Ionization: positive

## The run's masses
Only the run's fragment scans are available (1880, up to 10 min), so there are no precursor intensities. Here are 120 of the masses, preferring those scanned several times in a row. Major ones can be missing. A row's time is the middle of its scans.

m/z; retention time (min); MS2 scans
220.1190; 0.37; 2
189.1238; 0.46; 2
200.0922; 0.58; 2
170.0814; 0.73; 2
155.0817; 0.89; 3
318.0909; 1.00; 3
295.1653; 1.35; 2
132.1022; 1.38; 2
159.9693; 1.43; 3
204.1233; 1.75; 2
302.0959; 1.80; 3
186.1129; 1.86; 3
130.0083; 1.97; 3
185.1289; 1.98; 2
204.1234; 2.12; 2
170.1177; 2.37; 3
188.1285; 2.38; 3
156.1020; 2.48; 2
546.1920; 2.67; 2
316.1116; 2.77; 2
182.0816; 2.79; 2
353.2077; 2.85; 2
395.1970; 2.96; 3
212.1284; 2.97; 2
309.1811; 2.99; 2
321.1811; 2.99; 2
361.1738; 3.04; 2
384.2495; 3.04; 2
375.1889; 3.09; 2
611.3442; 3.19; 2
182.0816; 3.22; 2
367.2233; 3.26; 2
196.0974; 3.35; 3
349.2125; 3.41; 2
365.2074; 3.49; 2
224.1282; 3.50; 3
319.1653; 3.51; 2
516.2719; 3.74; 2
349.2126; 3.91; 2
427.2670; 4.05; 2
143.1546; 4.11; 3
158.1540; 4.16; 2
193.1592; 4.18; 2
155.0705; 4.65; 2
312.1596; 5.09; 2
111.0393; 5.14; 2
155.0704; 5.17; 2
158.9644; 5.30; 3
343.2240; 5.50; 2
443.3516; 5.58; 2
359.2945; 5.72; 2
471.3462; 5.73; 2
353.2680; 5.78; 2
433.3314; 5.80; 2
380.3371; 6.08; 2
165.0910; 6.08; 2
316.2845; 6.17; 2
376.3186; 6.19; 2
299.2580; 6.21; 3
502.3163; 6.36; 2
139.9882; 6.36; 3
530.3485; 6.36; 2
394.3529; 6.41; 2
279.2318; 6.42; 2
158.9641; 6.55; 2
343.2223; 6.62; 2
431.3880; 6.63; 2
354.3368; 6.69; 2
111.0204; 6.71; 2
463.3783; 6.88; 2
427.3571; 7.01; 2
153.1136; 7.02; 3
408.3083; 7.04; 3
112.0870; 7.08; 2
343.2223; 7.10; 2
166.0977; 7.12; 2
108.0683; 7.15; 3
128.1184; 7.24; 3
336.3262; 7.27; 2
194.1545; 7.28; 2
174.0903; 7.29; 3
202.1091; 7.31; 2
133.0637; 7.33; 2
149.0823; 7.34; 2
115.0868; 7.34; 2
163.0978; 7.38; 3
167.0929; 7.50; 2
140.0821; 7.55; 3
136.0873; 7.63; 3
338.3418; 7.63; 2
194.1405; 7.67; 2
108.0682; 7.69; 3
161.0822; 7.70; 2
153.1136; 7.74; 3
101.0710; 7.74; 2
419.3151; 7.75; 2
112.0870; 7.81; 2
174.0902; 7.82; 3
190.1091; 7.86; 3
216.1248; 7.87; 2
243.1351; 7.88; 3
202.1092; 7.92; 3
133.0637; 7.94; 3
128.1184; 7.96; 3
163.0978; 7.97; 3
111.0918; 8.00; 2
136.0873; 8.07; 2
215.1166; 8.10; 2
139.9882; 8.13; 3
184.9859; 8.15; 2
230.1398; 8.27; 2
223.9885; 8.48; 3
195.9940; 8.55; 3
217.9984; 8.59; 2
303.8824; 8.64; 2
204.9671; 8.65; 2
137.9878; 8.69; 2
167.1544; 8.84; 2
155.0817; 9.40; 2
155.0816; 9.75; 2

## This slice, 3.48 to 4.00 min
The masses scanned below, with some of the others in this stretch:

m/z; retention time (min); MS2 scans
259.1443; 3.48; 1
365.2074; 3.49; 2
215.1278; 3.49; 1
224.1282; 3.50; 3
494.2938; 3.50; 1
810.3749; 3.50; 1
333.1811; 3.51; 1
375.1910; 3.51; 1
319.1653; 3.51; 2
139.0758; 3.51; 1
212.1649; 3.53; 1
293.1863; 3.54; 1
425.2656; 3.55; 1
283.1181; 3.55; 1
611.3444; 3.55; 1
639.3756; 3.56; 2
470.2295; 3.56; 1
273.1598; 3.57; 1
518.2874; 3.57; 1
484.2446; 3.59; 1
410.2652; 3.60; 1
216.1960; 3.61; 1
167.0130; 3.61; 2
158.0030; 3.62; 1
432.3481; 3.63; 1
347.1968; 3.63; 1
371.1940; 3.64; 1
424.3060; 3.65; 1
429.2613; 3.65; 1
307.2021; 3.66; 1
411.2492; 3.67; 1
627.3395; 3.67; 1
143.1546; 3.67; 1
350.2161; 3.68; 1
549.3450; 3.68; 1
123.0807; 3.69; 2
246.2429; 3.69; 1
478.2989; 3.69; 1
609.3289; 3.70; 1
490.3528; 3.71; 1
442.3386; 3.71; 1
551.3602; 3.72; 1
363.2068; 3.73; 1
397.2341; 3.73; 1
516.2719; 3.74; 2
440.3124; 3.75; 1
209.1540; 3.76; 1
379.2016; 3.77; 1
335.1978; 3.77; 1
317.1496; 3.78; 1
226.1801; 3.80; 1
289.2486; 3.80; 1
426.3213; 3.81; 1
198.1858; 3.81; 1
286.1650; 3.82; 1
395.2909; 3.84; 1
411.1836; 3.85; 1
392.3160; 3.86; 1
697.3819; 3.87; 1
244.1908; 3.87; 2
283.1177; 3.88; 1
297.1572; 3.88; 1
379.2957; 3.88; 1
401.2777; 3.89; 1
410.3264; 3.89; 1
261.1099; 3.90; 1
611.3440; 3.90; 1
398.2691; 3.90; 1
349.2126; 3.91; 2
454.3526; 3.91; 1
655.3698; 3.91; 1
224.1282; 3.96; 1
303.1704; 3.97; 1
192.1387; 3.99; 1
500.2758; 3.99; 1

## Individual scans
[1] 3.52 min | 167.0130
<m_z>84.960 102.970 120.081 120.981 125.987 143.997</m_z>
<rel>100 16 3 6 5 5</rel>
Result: Reads as inorganic or metal-containing ion.

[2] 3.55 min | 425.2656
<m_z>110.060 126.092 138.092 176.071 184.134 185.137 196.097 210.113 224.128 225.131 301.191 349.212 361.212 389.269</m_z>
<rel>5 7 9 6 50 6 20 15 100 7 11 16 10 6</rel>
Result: By mass alone: 138.092 C8H12NO+, 126.092 C7H12NO+, 110.060 C6H8NO+. No confident formula. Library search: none.

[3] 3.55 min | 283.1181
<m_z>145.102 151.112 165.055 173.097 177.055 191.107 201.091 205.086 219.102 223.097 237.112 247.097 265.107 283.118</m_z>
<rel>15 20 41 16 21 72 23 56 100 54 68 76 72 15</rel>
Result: C14H19O6+; most likely C14H18O6 as [M+H]+. No structure assigned.
Peak formulas, by exact mass:
  283.118 = C14H19O6+ (precursor)
  265.107 = C14H17O5+ loss of H2O
  247.097 = C14H15O4+ loss of 2 H2O
  237.112 = C13H17O4+ loss of CH2O2
  223.097 = C12H15O4+ loss of C2H4O2
  219.102 = C13H15O3+ loss of CH2O2 + H2O
  205.086 = C12H13O3+ loss of C2H6O3
  201.091 = C13H13O2+
  191.107 = C12H15O2+ loss of C2H4O4
  177.055 = C10H9O3+ loss of C4H10O3
  173.097 = C12H13O+ loss of C2H6O5
  165.055 = C9H9O3+ loss of C5H10O3
  151.112 = C10H15O+ loss of C4H4O5
  145.102 = C11H13+ loss of C3H6O6

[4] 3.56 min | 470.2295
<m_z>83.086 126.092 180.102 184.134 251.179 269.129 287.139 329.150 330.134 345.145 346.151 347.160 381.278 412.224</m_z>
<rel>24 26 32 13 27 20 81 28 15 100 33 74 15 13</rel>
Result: Tentative composition C25H32N3O6+.
Peak formulas, by exact mass:
  412.224 = C23H30N3O4+ loss of C2H2O2
  347.160 = C18H23N2O5+ loss of C7H9NO
  345.145 = C18H21N2O5+ loss of C7H11NO
  330.134 = C18H20NO5+ loss of C7H12N2O
  329.150 = C18H21N2O4+ loss of C7H11NO2
  287.139 = C16H19N2O3+ loss of C9H13NO3
  269.129 = C16H17N2O2+
  251.179 = C19H23+
  184.134 = C10H18NO2+
  180.102 = C10H14NO2+
  126.092 = C7H12NO+
  83.086 = C6H11+

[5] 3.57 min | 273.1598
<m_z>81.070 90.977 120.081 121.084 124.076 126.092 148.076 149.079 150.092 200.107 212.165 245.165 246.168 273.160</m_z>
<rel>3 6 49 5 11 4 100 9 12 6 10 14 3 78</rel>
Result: Tentative composition C16H21N2O2+. This scan alone may not settle the call.
Peak formulas, by exact mass:
  273.160 = C16H21N2O2+ (precursor)
  245.165 = C15H21N2O+ loss of CO
  200.107 = C13H14NO+ loss of C3H7NO
  150.092 = C9H12NO+ loss of C7H9NO
  148.076 = C9H10NO+ loss of C7H11NO
  126.092 = C7H12NO+ loss of C9H9NO
  124.076 = C7H10NO+ loss of C9H11NO
  120.081 = C8H10N+ loss of C8H11NO2

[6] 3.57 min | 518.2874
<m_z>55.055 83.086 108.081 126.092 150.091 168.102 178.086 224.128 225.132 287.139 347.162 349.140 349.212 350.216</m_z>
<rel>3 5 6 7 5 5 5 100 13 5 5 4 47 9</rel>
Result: By mass alone: 126.092 C7H12NO+, 108.081 C7H10N+, 83.086 C6H11+. No confident formula. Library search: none.

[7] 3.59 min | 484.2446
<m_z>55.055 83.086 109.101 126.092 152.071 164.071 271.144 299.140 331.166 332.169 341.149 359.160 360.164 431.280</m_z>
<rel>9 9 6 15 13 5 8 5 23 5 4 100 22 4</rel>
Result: The ion is C26H34N3O6+. Class: Tetrapyrroles and derivatives.
Peak formulas, by exact mass:
  359.160 = C19H23N2O5+ loss of C7H11NO
  341.149 = C19H21N2O4+ loss of C7H13NO2
  331.166 = C18H23N2O4+ loss of C8H11NO2
  299.140 = C17H19N2O3+ loss of C9H15NO3
  271.144 = C16H19N2O2+
  164.071 = C9H10NO2+
  152.071 = C8H10NO2+
  126.092 = C7H12NO+
  109.101 = C8H13+
  83.086 = C6H11+
  55.055 = C4H7+

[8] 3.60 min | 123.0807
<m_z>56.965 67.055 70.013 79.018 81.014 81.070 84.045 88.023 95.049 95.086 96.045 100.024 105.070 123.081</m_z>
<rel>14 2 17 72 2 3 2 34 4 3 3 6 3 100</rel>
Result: C8H11O+; most likely C8H10O as [M+H]+. No structure assigned.
Peak formulas, by exact mass:
  123.081 = C8H11O+ (precursor)
  105.070 = C8H9+ loss of H2O
  95.086 = C7H11+ loss of CO
  95.049 = C6H7O+ loss of C2H4
  81.070 = C6H9+ loss of C2H2O
  79.018 = C5H3O+ loss of C3H8

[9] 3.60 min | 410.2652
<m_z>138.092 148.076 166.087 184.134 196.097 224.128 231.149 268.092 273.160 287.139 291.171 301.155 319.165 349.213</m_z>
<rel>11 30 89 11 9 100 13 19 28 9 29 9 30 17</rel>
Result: Tentative composition C21H36N3O5+.
Peak formulas, by exact mass:
  349.213 = C19H29N2O4+ loss of C2H7NO
  291.171 = C16H23N2O3+ loss of C5H13NO2
  268.092 = C11H14N3O5+ loss of C10H22
  231.149 = C14H19N2O+ loss of C7H17NO4
  224.128 = C12H18NO3+ loss of C9H18N2O2
  196.097 = C10H14NO3+
  184.134 = C10H18NO2+
  166.087 = C9H12NO2+
  148.076 = C9H10NO+
  138.092 = C8H12NO+

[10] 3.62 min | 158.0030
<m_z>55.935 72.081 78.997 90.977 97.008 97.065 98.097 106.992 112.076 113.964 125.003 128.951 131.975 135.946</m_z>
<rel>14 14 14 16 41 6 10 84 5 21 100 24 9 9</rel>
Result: No confident formula. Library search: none.

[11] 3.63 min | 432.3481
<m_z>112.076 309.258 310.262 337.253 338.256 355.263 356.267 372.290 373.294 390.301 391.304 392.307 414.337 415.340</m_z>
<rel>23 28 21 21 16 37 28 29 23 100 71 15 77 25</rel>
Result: Tentative composition C27H46NO3+.
Peak formulas, by exact mass:
  414.337 = C27H44NO2+ loss of H2O
  390.301 = C24H40NO3+ loss of C3H6
  372.290 = C24H38NO2+ loss of C3H8O
  355.263 = C24H35O2+
  337.253 = C24H33O+
  112.076 = C6H10NO+

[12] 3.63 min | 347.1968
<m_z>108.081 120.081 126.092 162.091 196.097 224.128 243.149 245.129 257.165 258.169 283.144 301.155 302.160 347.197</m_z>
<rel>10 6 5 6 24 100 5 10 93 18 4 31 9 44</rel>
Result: C19H27N2O4+; most likely C19H26N2O4 as [M+H]+. No structure assigned. This scan alone may not settle the call.
Peak formulas, by exact mass:
  347.197 = C19H27N2O4+ (precursor)
  301.155 = C17H21N2O3+ loss of C2H6O
  283.144 = C17H19N2O2+
  257.165 = C16H21N2O+ loss of C3H6O3
  245.129 = C14H17N2O2+ loss of C5H10O2
  243.149 = C15H19N2O+ loss of C4H8O3
  224.128 = C12H18NO3+ loss of C7H9NO
  196.097 = C10H14NO3+ loss of C9H13NO
  162.091 = C10H12NO+ loss of C9H15NO3
  126.092 = C7H12NO+
  120.081 = C8H10N+
  108.081 = C7H10N+

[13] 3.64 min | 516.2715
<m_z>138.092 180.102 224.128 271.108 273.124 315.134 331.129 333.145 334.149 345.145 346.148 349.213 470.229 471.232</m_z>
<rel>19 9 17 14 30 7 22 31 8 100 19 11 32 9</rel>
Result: By mass alone: 138.092 C8H12NO+. No confident formula. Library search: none.

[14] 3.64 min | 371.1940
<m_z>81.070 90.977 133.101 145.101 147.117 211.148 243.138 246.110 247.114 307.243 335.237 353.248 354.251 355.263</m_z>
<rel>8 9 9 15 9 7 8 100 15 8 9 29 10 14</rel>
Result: By mass alone: 147.117 C11H15+, 145.101 C11H13+, 133.101 C10H13+, 81.070 C6H9+. No confident formula. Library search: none.

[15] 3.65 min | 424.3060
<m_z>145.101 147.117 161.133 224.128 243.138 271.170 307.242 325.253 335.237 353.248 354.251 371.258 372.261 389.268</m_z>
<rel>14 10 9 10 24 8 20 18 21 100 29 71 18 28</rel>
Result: [M+NH4]+ of C24H38O5; probably 7-Ketodeoxycholic acid, CC(CCC(=O)O)C1CCC2C3C(=O)CC4CC(O)CCC4(C)C3CC(O)C12C or a near isomer. Class: Steroids and steroid derivatives.
Possible structures for C24H38O5 [M+NH4]+ (probability):
  7-Ketodeoxycholic acid, CC(CCC(=O)O)C1CCC2C3C(=O)CC4CC(O)CCC4(C)C3CC(O)C12C: 45%
  not listed: 55%
Peak formulas, by exact mass:
  389.268 = C24H37O4+ loss of H2O + NH3
  371.258 = C24H35O3+ loss of 2 H2O + NH3
  353.248 = C24H33O2+
  335.237 = C24H31O+
  325.253 = C23H33O+
  307.242 = C23H31+
  224.128 = C12H18NO3+
  161.133 = C12H17+
  147.117 = C11H15+
  145.101 = C11H13+

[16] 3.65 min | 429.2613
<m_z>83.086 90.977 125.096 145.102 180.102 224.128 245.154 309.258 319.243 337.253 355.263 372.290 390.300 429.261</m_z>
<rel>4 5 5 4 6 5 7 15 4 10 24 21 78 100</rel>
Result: Comes out with scan 15, and together they fit one molecule, C24H38O5, as [M+NH4]+ there and [M+Na]+ here. The ion is then C24H38NaO5+.

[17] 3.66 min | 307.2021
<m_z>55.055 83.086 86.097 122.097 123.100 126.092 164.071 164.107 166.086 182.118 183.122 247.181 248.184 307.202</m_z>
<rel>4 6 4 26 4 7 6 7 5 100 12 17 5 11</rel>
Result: Tentative composition C17H27N2O3+.
Peak formulas, by exact mass:
  307.202 = C17H27N2O3+ (precursor)
  247.181 = C15H23N2O+ loss of C2H4O2
  182.118 = C10H16NO2+ loss of C7H11NO
  166.086 = C9H12NO2+ loss of C8H15NO
  164.107 = C10H14NO+ loss of C7H13NO2
  164.071 = C9H10NO2+ loss of C8H17NO
  126.092 = C7H12NO+ loss of C10H15NO2
  122.097 = C8H12N+ loss of C9H15NO3
  86.097 = C5H12N+
  83.086 = C6H11+
  55.055 = C4H7+

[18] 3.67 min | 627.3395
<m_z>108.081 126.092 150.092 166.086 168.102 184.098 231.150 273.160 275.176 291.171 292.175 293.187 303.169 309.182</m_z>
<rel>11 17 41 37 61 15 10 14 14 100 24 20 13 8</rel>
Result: Tentative composition C33H47N4O8+.
Peak formulas, by exact mass:
  309.182 = C16H25N2O4+
  293.187 = C16H25N2O3+
  291.171 = C16H23N2O3+
  275.176 = C16H23N2O2+
  273.160 = C16H21N2O2+
  231.150 = C14H19N2O+
  184.098 = C9H14NO3+
  168.102 = C9H14NO2+
  166.086 = C9H12NO2+
  150.092 = C9H12NO+
  126.092 = C7H12NO+
  108.081 = C7H10N+

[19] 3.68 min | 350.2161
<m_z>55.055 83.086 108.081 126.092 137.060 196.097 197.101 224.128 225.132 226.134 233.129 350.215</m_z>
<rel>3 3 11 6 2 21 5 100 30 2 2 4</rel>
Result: By mass alone: 126.092 C7H12NO+, 108.081 C7H10N+. No confident formula. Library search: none.

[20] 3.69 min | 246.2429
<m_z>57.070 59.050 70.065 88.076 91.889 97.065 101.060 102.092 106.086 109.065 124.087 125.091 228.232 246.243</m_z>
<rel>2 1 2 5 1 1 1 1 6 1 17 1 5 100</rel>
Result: The ion is C14H32NO2+. Class: Fatty Acyls.
Peak formulas, by exact mass:
  246.243 = C14H32NO2+ (precursor)
  228.232 = C14H30NO+ loss of H2O
  101.060 = C5H9O2+
  97.065 = C6H9O+
  59.050 = C3H7O+ loss of C11H25NO
  57.070 = C4H9+ loss of C10H23NO2

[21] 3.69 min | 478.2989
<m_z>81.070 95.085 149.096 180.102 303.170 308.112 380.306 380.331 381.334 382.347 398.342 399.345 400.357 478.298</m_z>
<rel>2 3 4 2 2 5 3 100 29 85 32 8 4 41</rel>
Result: Tentative composition C27H44NO4S+. Class: Steroids and steroid derivatives.
Peak formulas, by exact mass:
  478.298 = C27H44NO4S+ (precursor)
  398.342 = C27H44NO+ loss of SO3
  382.347 = C27H44N+ loss of O4S
  380.331 = C27H42N+ loss of H2O4S

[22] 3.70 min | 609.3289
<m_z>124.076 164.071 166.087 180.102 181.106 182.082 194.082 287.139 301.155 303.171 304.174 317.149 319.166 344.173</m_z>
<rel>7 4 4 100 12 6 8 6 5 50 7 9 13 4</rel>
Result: C33H45N4O7+; most likely C33H44N4O7 as [M+H]+. No structure assigned. Class: Tetrapyrroles and derivatives.
Peak formulas, by exact mass:
  319.166 = C17H23N2O4+
  317.149 = C17H21N2O4+
  303.171 = C17H23N2O3+
  301.155 = C17H21N2O3+
  287.139 = C16H19N2O3+
  194.082 = C10H12NO3+
  182.082 = C9H12NO3+
  180.102 = C10H14NO2+
  164.071 = C9H10NO2+
  124.076 = C7H10NO+

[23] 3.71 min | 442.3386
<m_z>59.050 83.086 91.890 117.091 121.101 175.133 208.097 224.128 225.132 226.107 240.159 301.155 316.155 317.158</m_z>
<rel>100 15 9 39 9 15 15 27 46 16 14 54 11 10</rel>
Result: Tentative composition C21H48NO8+. Class: Organooxygen compounds. This scan alone may not settle the call.
Peak formulas, by exact mass:
  240.159 = C13H22NO3+
  224.128 = C12H18NO3+
  175.133 = C9H19O3+
  121.101 = C9H13+
  117.091 = C6H13O2+
  83.086 = C6H11+
  59.050 = C3H7O+

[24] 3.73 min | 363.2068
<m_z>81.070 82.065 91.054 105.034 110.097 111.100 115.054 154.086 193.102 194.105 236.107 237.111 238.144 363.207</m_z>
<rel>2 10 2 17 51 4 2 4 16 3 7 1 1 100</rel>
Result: [M+H]+ of Solifenacin (C23H26N2O2); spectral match. O=C(OC1CN2CCC1CC2)N1CCc2ccccc2C1c1ccccc1.
Peak formulas, by exact mass:
  363.207 = C23H27N2O2+ (precursor)
  236.107 = C16H14NO+ (*C(=O)N1CCc2ccccc2C1c1ccccc1)
  193.102 = C15H13+ loss of C8H14N2O2
  154.086 = C8H12NO2+ (*C(=O)OC1CN2CCC1CC2)
  115.054 = C9H7+
  110.097 = C7H12N+ (*C1CN2CCC1CC2)
  105.034 = C7H5O+
  91.054 = C7H7+ benzyl/tropylium
  82.065 = C5H8N+
  81.070 = C6H9+

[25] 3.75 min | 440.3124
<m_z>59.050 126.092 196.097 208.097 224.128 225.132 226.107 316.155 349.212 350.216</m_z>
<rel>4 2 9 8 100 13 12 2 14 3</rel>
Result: Candidate ion formulas, none certain: C23H42N3O5+ 0.65; C21H47NO6P+ 0.09. The first would be C23H41N3O5 as [M+H]+. Assuming C23H42N3O5+: assigned ions: 226.107 C11H16NO4+, 224.128 C12H18NO3+, 208.097 C11H14NO3+, 196.097 C10H14NO3+. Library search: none.

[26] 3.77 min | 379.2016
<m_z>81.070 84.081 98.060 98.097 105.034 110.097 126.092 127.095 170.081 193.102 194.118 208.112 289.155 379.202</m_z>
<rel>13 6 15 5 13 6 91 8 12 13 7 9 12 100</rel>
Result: C23H27N2O3+; most likely C23H26N2O3 as [M+H]+. No structure assigned.
Possible structures for C23H26N2O3 [M+H]+ (probability):
  O=C(OC1C[N+]2([O-])CCC1CC2)N1CCc2ccccc2C1c1ccccc1: 45%
  O=C(OC1CN2CCC1C(O)C2)N1CCc2ccccc2C1c1ccccc1 (in silico): 6%
  not listed: 49%
Peak formulas, by exact mass:
  379.202 = C23H27N2O3+ (precursor)
  289.155 = C16H21N2O3+ loss of C7H6
  208.112 = C15H14N+ loss of C8H13NO3
  194.118 = C11H16NO2+ loss of C12H11NO
  193.102 = C15H13+ loss of C8H14N2O3
  170.081 = C8H12NO3+
  126.092 = C7H12NO+
  110.097 = C7H12N+
  105.034 = C7H5O+
  98.097 = C6H12N+
  98.060 = C5H8NO+
  84.081 = C5H10N+
  81.070 = C6H9+

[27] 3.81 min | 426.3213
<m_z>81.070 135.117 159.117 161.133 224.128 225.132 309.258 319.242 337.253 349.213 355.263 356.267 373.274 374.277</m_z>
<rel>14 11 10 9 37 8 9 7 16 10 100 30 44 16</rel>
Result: The ion is C24H44NO5+. Class: Steroids and steroid derivatives.
Peak formulas, by exact mass:
  373.274 = C24H37O3+ loss of 2 H2O + NH3
  355.263 = C24H35O2+
  337.253 = C24H33O+
  309.258 = C23H33+
  224.128 = C12H18NO3+
  161.133 = C12H17+
  159.117 = C12H15+
  135.117 = C10H15+
  81.070 = C6H9+

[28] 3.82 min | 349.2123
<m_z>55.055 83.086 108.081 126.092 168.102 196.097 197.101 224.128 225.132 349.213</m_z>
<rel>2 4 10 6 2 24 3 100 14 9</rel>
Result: C19H29N2O4+ fits the precursor's mass; [M+H]+ of C19H28N2O4. Structure not assigned.
Peak formulas, by exact mass:
  349.213 = C19H29N2O4+ (precursor)
  224.128 = C12H18NO3+ loss of C7H11NO
  196.097 = C10H14NO3+ loss of C9H15NO
  126.092 = C7H12NO+
  108.081 = C7H10N+
  83.086 = C6H11+

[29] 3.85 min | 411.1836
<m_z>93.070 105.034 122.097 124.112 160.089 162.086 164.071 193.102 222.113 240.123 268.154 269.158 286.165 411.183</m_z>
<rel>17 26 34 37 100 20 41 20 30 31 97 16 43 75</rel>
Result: By mass alone: 124.112 C8H14N+, 122.097 C8H12N+, 93.070 C7H9+. No confident formula. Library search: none.

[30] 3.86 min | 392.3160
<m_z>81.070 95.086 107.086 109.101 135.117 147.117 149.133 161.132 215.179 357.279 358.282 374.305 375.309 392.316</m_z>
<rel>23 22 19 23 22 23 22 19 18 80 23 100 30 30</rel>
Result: The ion is C24H42NO3+. Class: Steroids and steroid derivatives.
Peak formulas, by exact mass:
  392.316 = C24H42NO3+ (precursor)
  374.305 = C24H40NO2+ loss of H2O
  357.279 = C24H37O2+ loss of H2O + NH3
  215.179 = C16H23+ loss of C8H19NO3
  161.132 = C12H17+
  149.133 = C11H17+
  147.117 = C11H15+
  135.117 = C10H15+
  109.101 = C8H13+
  107.086 = C8H11+
  95.086 = C7H11+
  81.070 = C6H9+

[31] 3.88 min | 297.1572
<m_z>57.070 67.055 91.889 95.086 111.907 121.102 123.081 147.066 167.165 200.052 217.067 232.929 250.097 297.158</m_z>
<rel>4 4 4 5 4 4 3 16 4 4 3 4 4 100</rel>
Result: The ion is C16H22N2NaO2+. Another ion of the same compound would help confirm this.
Peak formulas, by exact mass:
  297.158 = C16H22N2NaO2+ (precursor)
  123.081 = C8H11O+ loss of C8H11N2NaO
  121.102 = C9H13+ loss of C7H9N2NaO2
  95.086 = C7H11+
  67.055 = C5H7+
  57.070 = C4H9+

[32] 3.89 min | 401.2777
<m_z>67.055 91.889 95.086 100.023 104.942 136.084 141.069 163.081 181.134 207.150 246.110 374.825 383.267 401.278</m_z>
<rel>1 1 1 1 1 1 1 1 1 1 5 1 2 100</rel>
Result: The ion is C22H38N2NaO3+. Another ion of the same compound would help confirm this.
Peak formulas, by exact mass:
  401.278 = C22H38N2NaO3+ (precursor)
  383.267 = C22H36N2NaO2+ loss of H2O
  246.110 = C12H17NNaO3+ loss of C10H21N
  207.150 = C12H19N2O+ loss of C10H19NaO2
  181.134 = C10H17N2O+
  141.069 = C11H9+
  95.086 = C7H11+
  67.055 = C5H7+

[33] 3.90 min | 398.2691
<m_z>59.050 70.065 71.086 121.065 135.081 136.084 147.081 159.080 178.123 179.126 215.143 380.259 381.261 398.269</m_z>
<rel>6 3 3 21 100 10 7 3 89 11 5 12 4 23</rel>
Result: The ion is C25H36NO3+.
Peak formulas, by exact mass:
  398.269 = C25H36NO3+ (precursor)
  380.259 = C25H34NO2+ loss of H2O
  215.143 = C15H19O+ loss of C10H17NO2
  178.123 = C11H16NO+
  147.081 = C10H11O+
  135.081 = C9H11O+
  121.065 = C8H9O+
  59.050 = C3H7O+

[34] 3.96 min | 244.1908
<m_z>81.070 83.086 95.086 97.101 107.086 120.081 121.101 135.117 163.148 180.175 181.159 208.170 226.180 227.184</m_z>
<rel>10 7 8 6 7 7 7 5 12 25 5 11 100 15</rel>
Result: C13H26NO3+; most likely C13H25NO3 as [M+H]+. No structure assigned.
Possible structures for C13H25NO3 [M+H]+ (probability):
  13-amino-13-oxotridecanoic acid, NC(=O)CCCCCCCCCCCC(=O)O (in silico): 21%
  not listed: 79%
Peak formulas, by exact mass:
  226.180 = C13H24NO2+ loss of H2O
  208.170 = C13H22NO+ loss of 2 H2O
  181.159 = C12H21O+ loss of CH5NO2
  180.175 = C12H22N+ loss of CH2O2 + H2O
  163.148 = C12H19+
  135.117 = C10H15+
  121.101 = C9H13+
  120.081 = C8H10N+
  107.086 = C8H11+
  97.101 = C7H13+ loss of C6H13NO3
  95.086 = C7H11+ loss of C6H15NO3
  83.086 = C6H11+ loss of C7H15NO3
  81.070 = C6H9+ loss of C7H17NO3

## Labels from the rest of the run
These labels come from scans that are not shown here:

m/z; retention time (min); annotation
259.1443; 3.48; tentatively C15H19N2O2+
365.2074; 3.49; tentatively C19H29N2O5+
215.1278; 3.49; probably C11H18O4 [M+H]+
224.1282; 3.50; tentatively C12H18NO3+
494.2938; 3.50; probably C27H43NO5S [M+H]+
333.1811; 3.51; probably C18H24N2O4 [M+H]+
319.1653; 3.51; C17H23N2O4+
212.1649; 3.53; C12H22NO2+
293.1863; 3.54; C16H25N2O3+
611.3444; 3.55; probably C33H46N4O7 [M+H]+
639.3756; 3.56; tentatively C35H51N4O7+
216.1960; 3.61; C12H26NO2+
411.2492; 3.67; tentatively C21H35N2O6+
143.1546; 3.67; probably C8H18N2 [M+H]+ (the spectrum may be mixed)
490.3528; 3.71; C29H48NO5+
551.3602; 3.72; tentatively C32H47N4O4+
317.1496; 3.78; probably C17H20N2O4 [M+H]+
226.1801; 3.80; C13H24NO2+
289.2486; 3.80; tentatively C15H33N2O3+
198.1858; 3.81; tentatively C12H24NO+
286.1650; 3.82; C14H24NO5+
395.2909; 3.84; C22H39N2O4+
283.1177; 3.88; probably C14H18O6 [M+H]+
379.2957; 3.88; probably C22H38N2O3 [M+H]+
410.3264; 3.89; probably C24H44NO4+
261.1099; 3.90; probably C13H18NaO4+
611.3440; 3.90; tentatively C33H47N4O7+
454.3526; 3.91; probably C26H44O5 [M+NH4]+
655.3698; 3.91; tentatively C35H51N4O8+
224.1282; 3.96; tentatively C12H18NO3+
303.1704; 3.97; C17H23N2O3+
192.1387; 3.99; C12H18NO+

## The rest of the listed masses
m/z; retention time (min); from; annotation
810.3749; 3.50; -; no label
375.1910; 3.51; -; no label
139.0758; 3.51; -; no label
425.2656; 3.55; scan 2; no label
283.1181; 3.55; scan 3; probably C14H18O6 [M+H]+
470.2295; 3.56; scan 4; tentatively C25H32N3O6+
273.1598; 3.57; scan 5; tentatively C16H21N2O2+
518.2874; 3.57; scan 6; no label
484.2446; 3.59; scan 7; C26H34N3O6+
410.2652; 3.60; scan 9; tentatively C21H36N3O5+
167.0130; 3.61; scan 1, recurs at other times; probably an inorganic or metal-containing ion (perhaps background, or a peak's tail)
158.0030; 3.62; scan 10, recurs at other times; no label (perhaps background, or a peak's tail)
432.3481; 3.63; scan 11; tentatively C27H46NO3+
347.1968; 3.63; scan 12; probably C19H26N2O4 [M+H]+
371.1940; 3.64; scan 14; no label
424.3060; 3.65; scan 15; likely 7-Ketodeoxycholic acid or an isomer, C24H38O5 [M+NH4]+
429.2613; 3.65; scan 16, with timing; probably [M+Na]+ of the molecule that gives 424.3060 (likely 7-Ketodeoxycholic acid or an isomer)
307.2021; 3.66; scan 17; tentatively C17H27N2O3+
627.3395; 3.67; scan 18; tentatively C33H47N4O8+
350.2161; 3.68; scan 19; no label
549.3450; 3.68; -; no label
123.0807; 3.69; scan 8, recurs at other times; probably C8H10O [M+H]+ (perhaps background, or a peak's tail)
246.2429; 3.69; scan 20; C14H32NO2+
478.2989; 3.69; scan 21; tentatively C27H44NO4S+
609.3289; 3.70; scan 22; probably C33H44N4O7 [M+H]+
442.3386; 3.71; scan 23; tentatively C21H48NO8+
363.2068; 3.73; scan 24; putatively Solifenacin, C23H26N2O2 [M+H]+
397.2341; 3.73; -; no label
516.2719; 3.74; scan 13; no label
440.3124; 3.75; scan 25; no label
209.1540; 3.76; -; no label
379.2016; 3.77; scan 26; probably C23H26N2O3 [M+H]+
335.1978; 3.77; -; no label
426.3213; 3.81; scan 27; C24H44NO5+
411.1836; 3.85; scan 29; no label
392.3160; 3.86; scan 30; C24H42NO3+
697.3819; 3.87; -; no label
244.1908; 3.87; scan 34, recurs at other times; probably C13H25NO3 [M+H]+ (perhaps background, or a peak's tail)
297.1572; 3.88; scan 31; probably C16H22N2NaO2+
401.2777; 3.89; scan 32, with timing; probably [M+Na]+ of the molecule that gives 379.2957 (C22H38N2O3)
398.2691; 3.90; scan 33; C25H36NO3+
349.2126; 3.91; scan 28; probably C19H28N2O4 [M+H]+
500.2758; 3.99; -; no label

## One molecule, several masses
- At 3.65 min, 2 masses probably come from one molecule, likely 7-Ketodeoxycholic acid or an isomer (C24H38O5): 424.3060 [M+NH4]+ and 429.2613 [M+Na]+.
- At 3.88 min, 2 masses probably come from one molecule, C22H38N2O3: 379.2957 [M+H]+ and 401.2777 [M+Na]+.